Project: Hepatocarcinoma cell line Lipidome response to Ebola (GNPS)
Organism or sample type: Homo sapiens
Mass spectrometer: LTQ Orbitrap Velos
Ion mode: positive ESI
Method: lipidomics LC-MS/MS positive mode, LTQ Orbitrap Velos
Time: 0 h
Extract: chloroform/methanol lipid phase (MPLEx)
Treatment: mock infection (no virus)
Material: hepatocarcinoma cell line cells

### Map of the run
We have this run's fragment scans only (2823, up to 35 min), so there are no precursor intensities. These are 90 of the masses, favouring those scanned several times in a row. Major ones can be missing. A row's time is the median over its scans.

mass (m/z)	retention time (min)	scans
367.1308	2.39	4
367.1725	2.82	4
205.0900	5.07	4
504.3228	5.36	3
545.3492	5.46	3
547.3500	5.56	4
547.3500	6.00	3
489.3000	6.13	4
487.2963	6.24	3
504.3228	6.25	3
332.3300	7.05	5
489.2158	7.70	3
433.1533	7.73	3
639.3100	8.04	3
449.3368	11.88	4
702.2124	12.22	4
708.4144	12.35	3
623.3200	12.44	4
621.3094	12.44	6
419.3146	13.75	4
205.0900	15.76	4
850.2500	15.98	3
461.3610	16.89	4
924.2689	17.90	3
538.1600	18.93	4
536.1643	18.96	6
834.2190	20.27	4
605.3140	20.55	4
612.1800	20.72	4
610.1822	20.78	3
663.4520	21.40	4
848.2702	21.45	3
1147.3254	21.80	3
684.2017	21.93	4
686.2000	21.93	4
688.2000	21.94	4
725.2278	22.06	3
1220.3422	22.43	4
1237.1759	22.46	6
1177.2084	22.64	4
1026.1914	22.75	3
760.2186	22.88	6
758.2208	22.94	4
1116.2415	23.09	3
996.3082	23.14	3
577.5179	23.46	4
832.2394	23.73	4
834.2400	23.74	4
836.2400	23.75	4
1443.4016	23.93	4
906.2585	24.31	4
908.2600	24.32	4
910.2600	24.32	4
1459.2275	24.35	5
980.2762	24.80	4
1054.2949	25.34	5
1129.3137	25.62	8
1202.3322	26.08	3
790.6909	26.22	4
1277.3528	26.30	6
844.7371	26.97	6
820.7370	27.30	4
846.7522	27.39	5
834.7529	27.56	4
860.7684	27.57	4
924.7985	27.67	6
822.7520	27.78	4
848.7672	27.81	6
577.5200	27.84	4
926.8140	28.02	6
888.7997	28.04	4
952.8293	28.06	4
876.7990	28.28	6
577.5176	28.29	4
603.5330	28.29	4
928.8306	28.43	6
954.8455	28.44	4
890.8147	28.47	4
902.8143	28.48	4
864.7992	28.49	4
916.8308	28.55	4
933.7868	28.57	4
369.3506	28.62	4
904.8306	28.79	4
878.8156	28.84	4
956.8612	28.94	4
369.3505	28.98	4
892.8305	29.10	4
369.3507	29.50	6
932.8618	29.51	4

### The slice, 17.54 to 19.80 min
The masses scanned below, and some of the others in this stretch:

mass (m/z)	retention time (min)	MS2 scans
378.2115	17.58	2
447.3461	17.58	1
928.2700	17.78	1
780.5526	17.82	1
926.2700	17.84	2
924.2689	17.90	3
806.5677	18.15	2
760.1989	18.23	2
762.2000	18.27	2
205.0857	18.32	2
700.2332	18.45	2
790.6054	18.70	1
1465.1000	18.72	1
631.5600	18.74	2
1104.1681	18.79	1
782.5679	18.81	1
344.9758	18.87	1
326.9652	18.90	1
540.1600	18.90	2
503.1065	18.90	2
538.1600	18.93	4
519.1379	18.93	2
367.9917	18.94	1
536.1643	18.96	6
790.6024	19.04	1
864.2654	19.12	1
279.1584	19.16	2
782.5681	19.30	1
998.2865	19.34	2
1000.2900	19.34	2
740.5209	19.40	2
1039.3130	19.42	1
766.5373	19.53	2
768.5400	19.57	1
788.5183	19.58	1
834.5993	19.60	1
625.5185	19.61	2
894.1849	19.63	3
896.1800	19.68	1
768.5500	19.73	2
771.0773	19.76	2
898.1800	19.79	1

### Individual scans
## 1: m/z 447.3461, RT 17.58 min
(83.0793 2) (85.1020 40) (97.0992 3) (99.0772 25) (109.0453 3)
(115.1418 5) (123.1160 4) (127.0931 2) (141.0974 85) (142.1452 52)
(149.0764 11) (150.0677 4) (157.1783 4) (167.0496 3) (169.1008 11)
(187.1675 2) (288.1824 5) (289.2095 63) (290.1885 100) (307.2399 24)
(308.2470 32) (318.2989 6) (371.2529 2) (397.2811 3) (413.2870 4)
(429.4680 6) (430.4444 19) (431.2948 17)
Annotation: Ion formula probably C28H47O4+. Some main peaks are unassigned, so the spectrum may be mixed.

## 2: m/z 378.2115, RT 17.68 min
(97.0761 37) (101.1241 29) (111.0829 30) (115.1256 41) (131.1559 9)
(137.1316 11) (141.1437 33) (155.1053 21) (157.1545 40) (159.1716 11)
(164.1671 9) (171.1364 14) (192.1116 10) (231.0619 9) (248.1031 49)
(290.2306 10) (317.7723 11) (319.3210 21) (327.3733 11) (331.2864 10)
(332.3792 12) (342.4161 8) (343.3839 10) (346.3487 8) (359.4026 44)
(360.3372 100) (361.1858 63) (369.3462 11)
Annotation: Losses from the precursor: NH3 to 361.1858. Fragments with one fitting formula: 97.0761 C5H9N2+.

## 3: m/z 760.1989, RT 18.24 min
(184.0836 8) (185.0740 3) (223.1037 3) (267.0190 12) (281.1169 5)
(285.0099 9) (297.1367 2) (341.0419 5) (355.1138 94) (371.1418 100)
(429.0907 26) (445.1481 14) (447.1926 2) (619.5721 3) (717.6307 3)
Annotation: Likely siloxane background ion. This scan alone may not settle the call. (p = 0.93)

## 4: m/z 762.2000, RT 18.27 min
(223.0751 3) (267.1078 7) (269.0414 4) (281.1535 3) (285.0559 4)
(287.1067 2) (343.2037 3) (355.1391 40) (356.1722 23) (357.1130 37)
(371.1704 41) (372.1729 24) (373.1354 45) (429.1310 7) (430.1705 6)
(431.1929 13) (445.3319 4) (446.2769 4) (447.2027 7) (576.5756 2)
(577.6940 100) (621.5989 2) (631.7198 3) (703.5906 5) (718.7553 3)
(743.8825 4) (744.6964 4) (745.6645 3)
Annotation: Likely siloxane background ion. This scan alone may not settle the call. (p = 0.93)

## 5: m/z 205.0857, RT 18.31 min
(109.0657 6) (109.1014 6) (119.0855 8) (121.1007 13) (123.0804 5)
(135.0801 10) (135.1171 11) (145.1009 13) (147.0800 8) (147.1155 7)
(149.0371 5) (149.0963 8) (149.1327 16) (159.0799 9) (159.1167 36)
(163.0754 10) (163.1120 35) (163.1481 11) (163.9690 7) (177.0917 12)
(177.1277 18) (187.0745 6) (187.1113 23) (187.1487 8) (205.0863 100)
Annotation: Ion formula probably C12H13O3+. This scan alone may not settle the call.

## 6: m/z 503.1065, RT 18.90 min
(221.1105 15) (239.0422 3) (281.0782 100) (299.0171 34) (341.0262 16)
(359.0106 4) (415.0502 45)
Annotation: Likely siloxane background ion. This scan alone may not settle the call. (p = 0.93)

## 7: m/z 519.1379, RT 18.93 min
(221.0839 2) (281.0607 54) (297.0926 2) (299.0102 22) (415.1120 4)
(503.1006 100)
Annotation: Likely siloxane background ion. This scan alone may not settle the call. (p = 0.93)

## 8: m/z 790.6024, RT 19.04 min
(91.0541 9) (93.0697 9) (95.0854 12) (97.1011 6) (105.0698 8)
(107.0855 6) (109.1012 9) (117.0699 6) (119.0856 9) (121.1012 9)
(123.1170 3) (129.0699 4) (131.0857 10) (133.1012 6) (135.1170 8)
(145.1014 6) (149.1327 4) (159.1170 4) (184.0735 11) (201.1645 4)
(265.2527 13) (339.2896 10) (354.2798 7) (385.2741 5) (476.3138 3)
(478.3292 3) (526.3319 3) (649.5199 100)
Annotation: Fragments with one fitting formula: 145.1014 C11H13+, 135.1170 C10H15+, 133.1012 C10H13+, 131.0857 C10H11+, 121.1012 C9H13+, 119.0856 C9H11+, 117.0699 C9H9+, 109.1012 C8H13+, 107.0855 C8H11+, 105.0698 C8H9+, 97.1011 C7H13+, 95.0854 C7H11+, 93.0697 C7H9+, 91.0541 C7H7+.

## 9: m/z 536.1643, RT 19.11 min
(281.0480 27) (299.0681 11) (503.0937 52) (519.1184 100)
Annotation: Likely siloxane background ion. This scan alone may not settle the call. (p = 0.93)

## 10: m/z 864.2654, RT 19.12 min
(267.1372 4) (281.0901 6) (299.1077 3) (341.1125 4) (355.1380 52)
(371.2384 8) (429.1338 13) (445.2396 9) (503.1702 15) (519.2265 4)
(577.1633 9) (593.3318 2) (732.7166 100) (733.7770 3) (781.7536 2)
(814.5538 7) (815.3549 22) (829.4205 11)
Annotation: Likely siloxane background ion. This scan alone may not settle the call. (p = 0.93)

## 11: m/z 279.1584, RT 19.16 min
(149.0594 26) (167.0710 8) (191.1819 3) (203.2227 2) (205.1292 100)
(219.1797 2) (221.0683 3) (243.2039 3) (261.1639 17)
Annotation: Ion formula probably C16H23O4+. Some main peaks are unassigned, so the spectrum may be mixed.

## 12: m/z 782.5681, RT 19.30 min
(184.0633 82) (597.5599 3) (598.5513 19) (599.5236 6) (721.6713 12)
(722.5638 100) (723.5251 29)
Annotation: Ion formula probably C44H81NO8P+.

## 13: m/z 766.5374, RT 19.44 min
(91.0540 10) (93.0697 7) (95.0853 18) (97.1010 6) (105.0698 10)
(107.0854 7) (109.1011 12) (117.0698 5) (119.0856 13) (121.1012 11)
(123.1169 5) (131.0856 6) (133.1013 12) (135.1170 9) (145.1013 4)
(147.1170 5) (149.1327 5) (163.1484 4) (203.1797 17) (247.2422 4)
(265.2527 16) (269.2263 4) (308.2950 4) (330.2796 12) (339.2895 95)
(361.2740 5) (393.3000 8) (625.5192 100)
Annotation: Fragments are those of a phosphatidylethanolamine. Mass fits PE 38:5, C43H76NO8P, as [M+H]+.
Peaks:
- 91.0540 C7H7+
- 93.0697 C7H9+
- 95.0853 C7H11+
- 97.1010 C7H13+
- 105.0698 C8H9+
- 107.0854 C8H11+
- 109.1011 C8H13+
- 117.0698 C9H9+
- 119.0856 C9H11+
- 121.1012 C9H13+
- 123.1169 C9H15+
- 131.0856 C10H11+
- 133.1013 C10H13+
- 135.1170 C10H15+
- 145.1013 C11H13+
- 147.1170 C11H15+
- 149.1327 C11H17+
- 203.1797 C15H23+
- 247.2422 C18H31+
- 265.2527 C18H33O+
- 269.2263 C20H29+
- 330.2796 C22H36NO+
- 339.2895 C21H39O3+
- 361.2740 C23H37O3+
- 393.3000 C24H41O4+
- 625.5192 C41H69O4+

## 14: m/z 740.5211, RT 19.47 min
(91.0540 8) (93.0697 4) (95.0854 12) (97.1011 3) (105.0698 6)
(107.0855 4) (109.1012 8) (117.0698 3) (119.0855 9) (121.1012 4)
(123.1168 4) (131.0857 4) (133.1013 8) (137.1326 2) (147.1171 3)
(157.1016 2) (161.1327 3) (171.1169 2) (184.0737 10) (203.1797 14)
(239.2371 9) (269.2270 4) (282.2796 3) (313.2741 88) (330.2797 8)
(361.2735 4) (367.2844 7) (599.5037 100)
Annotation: Composition C41H75NO8P+; not identified further. (p = 1.00).
Peaks:
- 91.0540 C7H7+
- 93.0697 C7H9+
- 95.0854 C7H11+
- 105.0698 C8H9+
- 107.0855 C8H11+
- 109.1012 C8H13+
- 119.0855 C9H11+
- 121.1012 C9H13+
- 123.1168 C9H15+
- 133.1013 C10H13+
- 184.0737 C5H15NO4P+
- 203.1797 C15H23+
- 239.2371 C16H31O+
- 313.2741 C19H37O3+
- 330.2797 C22H36NO+
- 367.2844 C22H39O4+
- 599.5037 C39H67O4+

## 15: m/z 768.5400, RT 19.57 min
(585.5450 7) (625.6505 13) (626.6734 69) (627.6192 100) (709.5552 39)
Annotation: Ion formula probably C43H77NO8P+. The selected precursor is its M+2 isotope peak.

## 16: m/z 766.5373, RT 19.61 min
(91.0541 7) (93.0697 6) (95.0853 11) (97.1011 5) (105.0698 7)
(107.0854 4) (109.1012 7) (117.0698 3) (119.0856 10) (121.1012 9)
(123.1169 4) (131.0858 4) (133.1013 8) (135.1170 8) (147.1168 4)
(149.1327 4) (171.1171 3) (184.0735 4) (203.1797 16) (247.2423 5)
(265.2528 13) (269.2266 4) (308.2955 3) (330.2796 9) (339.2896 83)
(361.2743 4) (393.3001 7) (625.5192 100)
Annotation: [M+H]+ of PE 38:5, C43H76NO8P (rule-based lipid annotation).
Peaks:
- 91.0541 C7H7+
- 93.0697 C7H9+
- 95.0853 C7H11+
- 97.1011 C7H13+
- 105.0698 C8H9+
- 107.0854 C8H11+
- 109.1012 C8H13+
- 119.0856 C9H11+
- 121.1012 C9H13+
- 133.1013 C10H13+
- 135.1170 C10H15+
- 149.1327 C11H17+
- 203.1797 C15H23+
- 247.2423 C18H31+
- 265.2528 C18H33O+
- 269.2266 C20H29+
- 330.2796 C22H36NO+
- 339.2896 C21H39O3+
- 393.3001 C24H41O4+
- 625.5192 C41H69O4+

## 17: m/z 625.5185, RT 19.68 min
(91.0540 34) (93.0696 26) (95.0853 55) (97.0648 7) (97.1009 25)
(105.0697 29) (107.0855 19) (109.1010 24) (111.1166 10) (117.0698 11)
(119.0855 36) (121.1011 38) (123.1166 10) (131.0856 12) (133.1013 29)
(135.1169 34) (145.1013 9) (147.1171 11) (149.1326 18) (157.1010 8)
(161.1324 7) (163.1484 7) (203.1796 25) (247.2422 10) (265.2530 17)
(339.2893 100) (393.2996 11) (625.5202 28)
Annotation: Composition C41H69O4+; not identified further. (p = 0.98). Likely class: Glycerolipids.
Peaks:
- 91.0540 C7H7+
- 93.0696 C7H9+
- 95.0853 C7H11+
- 97.0648 C6H9O+
- 97.1009 C7H13+
- 105.0697 C8H9+
- 107.0855 C8H11+
- 109.1010 C8H13+
- 111.1166 C8H15+
- 117.0698 C9H9+
- 119.0855 C9H11+
- 121.1011 C9H13+
- 123.1166 C9H15+
- 131.0856 C10H11+
- 133.1013 C10H13+
- 135.1169 C10H15+
- 145.1013 C11H13+
- 147.1171 C11H15+
- 149.1326 C11H17+
- 157.1010 C12H13+
- 161.1324 C12H17+
- 163.1484 C12H19+
- 203.1796 C15H23+
- 247.2422 C18H31+
- 265.2530 C18H33O+
- 339.2893 C21H39O3+
- 393.2996 C24H41O4+
- 625.5202 C41H69O4+ (precursor)

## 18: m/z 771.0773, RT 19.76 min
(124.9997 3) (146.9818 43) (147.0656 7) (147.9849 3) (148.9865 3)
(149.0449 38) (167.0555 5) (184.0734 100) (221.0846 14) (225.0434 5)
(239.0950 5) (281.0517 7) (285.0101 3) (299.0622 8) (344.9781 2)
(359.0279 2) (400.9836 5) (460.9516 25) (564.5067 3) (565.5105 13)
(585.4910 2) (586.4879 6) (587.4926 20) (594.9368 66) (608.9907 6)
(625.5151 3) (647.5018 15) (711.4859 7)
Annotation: Likely siloxane background ion. (p = 0.95)

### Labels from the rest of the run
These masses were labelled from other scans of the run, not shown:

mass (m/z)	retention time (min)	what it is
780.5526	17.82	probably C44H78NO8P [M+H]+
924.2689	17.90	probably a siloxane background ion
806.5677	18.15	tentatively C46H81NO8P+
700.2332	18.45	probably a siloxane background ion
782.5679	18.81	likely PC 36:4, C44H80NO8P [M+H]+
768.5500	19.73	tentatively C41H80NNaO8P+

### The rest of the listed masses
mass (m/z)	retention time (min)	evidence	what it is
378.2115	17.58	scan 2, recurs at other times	unlabelled (perhaps background, or a peak's tail)
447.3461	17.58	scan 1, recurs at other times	tentatively C28H47O4+ (the spectrum may be mixed) (perhaps background, or a peak's tail)
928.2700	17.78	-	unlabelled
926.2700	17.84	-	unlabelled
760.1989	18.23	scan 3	probably a siloxane background ion
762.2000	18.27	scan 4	probably a siloxane background ion
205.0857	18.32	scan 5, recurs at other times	tentatively C12H13O3+ (perhaps background, or a peak's tail)
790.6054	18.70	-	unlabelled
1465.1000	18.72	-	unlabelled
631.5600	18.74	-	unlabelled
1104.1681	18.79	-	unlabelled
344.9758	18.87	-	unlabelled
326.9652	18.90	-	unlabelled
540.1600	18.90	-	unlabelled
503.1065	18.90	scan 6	probably a siloxane background ion
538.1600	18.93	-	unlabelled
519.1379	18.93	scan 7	probably a siloxane background ion
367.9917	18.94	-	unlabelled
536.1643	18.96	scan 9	probably a siloxane background ion
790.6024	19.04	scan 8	unlabelled
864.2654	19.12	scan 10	probably a siloxane background ion
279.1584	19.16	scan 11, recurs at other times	tentatively C16H23O4+ (the spectrum may be mixed) (perhaps background, or a peak's tail)
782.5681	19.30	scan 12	tentatively C44H81NO8P+
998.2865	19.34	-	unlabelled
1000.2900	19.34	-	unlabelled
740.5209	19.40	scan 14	C41H75NO8P+
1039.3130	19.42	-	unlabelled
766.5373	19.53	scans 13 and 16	PE 38:5, C43H76NO8P [M+H]+
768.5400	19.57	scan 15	perhaps an isotope peak of C43H77NO8P+
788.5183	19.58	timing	probably [M+Na]+ of the molecule that gives 766.5373 (PE 38:5)
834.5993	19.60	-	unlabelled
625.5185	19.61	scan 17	C41H69O4+
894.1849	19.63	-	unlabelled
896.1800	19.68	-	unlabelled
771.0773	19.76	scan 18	probably a siloxane background ion
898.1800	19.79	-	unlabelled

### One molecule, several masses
- At 19.53 min, 2 masses probably come from one molecule, PE 38:5 (C43H76NO8P): 766.5373 [M+H]+ and 788.5183 [M+Na]+.